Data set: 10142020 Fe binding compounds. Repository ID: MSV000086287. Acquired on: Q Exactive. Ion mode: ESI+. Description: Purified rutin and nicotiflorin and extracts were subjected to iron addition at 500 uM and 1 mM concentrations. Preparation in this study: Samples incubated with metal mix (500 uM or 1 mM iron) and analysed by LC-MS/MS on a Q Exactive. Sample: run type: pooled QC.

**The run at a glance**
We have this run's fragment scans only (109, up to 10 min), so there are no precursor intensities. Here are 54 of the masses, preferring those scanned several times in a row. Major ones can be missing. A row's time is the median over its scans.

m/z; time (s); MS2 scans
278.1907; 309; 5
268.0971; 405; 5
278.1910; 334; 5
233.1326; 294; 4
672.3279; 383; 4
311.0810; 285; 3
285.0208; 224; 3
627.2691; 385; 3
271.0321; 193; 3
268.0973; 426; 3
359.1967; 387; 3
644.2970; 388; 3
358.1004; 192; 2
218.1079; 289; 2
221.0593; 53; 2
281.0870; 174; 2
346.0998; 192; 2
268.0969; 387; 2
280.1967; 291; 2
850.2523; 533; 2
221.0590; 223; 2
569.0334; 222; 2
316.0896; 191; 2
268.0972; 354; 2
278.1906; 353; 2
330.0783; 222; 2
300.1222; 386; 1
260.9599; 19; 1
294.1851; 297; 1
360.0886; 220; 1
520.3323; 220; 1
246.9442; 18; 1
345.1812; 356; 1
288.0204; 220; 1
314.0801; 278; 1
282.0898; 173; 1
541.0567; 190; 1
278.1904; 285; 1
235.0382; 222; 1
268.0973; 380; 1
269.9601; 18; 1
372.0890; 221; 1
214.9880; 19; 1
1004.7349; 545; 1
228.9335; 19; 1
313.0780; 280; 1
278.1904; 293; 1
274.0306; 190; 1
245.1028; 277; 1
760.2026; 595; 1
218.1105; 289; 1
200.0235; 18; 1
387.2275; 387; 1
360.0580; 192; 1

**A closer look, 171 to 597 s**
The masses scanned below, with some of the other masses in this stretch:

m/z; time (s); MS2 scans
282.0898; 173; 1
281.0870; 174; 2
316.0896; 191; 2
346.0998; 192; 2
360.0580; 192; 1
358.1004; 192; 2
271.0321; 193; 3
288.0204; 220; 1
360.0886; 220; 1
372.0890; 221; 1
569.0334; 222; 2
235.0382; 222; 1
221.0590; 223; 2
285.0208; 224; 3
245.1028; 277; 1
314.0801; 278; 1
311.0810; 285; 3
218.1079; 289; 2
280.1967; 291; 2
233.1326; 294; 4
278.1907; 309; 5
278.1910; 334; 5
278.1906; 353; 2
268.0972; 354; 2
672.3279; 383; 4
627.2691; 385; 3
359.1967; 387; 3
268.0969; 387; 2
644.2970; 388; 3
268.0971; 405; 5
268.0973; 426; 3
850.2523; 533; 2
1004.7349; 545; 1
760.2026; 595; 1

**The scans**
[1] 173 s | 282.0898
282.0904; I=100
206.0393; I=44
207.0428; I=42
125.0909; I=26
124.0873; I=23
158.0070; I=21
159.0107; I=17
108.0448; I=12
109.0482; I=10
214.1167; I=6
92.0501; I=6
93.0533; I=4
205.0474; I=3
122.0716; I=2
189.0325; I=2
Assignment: Fragments with one fitting formula: 124.0873 C6H10N3+, 92.0501 C6H6N+.

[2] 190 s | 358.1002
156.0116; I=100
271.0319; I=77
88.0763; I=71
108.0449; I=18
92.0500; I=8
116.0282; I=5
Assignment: Tentative formulas, best first: C12H24NO7S2+ 0.14. Fragments with one fitting formula: 108.0449 C6H6NO+, 92.0500 C6H6N+, 88.0763 C4H10NO+.

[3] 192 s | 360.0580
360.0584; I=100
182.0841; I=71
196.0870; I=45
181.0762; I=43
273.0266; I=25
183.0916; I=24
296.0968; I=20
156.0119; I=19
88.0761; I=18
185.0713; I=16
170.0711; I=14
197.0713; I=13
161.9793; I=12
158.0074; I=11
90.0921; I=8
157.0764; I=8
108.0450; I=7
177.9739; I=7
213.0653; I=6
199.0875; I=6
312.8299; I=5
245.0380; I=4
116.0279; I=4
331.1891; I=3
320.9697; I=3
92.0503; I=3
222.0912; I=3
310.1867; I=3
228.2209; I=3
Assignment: Tentative formulas, best first: C15H14N5O2S2+ 0.15. Fragments with one fitting formula: 157.0764 C10H9N2+, 108.0450 C6H6NO+, 90.0921 C4H12NO+, 88.0761 C4H10NO+.

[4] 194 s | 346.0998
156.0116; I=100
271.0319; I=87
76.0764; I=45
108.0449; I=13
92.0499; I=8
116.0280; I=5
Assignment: Fragments with one fitting formula: 108.0449 C6H6NO+, 92.0499 C6H6N+, 76.0764 C3H10NO+.

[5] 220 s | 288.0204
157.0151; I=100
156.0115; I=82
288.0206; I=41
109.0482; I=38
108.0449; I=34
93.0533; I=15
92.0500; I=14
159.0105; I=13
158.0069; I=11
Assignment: Composition C10H11ClN3O3S+; not identified further.
Annotated peaks: 288.0206 C10H11ClN3O3S+ (precursor); 159.0105 C4H5N3O2S+•; 156.0115 C6H6NO2S+; 108.0449 C6H6NO+; 92.0500 C6H6N+

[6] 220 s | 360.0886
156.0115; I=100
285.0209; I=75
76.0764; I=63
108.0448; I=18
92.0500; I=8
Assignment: Tentative formulas, best first: C16H19NNaO5S+ 0.11. Fragments with one fitting formula: 108.0448 C6H6NO+, 92.0500 C6H6N+, 76.0764 C3H10NO+.

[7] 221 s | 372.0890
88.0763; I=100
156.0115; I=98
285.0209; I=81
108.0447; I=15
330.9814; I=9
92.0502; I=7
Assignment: Tentative formulas, best first: C11H22N3O7S2+ 0.14. Fragments with one fitting formula: 92.0502 C6H6N+, 88.0763 C4H10NO+.

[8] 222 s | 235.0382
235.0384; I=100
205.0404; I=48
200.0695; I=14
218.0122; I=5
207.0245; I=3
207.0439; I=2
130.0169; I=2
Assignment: Best ion formula, uncertain: C10H8ClN4O+.

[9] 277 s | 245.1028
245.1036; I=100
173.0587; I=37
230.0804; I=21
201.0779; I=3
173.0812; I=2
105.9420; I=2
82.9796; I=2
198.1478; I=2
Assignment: Likely formula C12H12N4O2 ([M+H]+, ion C12H13N4O2+).
Annotated peaks: 245.1036 C12H13N4O2+ (precursor); 230.0804 C11H10N4O2+•; 201.0779 C10H9N4O+ loss of C2H4O; 173.0587 C9H7N3O+•

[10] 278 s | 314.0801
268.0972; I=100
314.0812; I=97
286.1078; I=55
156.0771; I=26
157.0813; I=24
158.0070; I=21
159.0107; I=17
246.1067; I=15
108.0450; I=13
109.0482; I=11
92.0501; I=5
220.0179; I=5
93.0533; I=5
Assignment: Fragments with one fitting formula: 156.0771 C6H10N3O2+, 108.0450 C6H6NO+, 92.0501 C6H6N+.

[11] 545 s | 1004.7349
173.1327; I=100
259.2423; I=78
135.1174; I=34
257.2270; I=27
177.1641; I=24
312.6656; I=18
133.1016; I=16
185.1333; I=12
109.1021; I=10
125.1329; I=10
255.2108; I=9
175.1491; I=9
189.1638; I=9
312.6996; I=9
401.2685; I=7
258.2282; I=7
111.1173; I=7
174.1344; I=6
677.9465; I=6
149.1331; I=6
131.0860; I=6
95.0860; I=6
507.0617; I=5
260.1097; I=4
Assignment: Best ion formula, uncertain: C65H98NO7+.
Annotated peaks: 401.2685 C25H37O4+; 259.2423 C19H31+; 257.2270 C19H29+; 255.2108 C19H27+; 189.1638 C14H21+; 185.1333 C14H17+; 177.1641 C13H21+; 175.1491 C13H19+; 173.1327 C13H17+; 149.1331 C11H17+; 135.1174 C10H15+; 133.1016 C10H13+; 131.0860 C10H11+; 125.1329 C9H17+; 111.1173 C8H15+; 109.1021 C8H13+; 95.0860 C7H11+

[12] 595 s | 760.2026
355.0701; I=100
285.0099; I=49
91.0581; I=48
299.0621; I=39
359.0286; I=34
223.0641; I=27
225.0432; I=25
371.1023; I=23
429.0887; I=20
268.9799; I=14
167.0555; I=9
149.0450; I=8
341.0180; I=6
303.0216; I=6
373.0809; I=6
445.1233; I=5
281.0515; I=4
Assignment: Reads as siloxane background ion.

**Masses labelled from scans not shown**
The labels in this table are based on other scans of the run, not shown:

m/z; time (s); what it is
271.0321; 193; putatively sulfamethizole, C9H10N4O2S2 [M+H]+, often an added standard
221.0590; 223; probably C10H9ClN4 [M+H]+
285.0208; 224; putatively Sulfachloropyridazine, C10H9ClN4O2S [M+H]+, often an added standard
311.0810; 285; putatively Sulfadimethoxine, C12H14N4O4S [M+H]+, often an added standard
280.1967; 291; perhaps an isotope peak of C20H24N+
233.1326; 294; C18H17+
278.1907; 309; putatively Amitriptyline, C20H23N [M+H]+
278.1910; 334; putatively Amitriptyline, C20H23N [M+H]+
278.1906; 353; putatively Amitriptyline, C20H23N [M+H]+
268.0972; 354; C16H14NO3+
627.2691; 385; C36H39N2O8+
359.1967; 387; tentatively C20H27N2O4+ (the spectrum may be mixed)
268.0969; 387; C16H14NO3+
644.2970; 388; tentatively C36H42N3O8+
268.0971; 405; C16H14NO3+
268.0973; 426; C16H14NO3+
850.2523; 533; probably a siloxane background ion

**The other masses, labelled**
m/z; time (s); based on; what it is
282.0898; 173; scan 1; unassigned
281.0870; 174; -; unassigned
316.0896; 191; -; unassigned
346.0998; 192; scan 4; unassigned
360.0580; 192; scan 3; unassigned
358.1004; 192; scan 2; unassigned
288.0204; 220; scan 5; C10H11ClN3O3S+
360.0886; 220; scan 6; unassigned
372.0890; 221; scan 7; unassigned
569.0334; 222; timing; probably [2M+H]+ of the molecule that gives 285.0208 (putatively Sulfachloropyridazine), often an added standard
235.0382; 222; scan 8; tentatively C10H8ClN4O+
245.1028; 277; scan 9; probably C12H12N4O2 [M+H]+
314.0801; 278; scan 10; unassigned
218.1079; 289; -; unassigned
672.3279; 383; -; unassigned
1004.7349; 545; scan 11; tentatively C65H98NO7+
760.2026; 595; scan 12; probably a siloxane background ion

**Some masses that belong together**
- At 224 s, 2 masses probably come from one molecule, putatively Sulfachloropyridazine (C10H9ClN4O2S), often an added standard: 285.0208 [M+H]+ and 569.0334 [2M+H]+.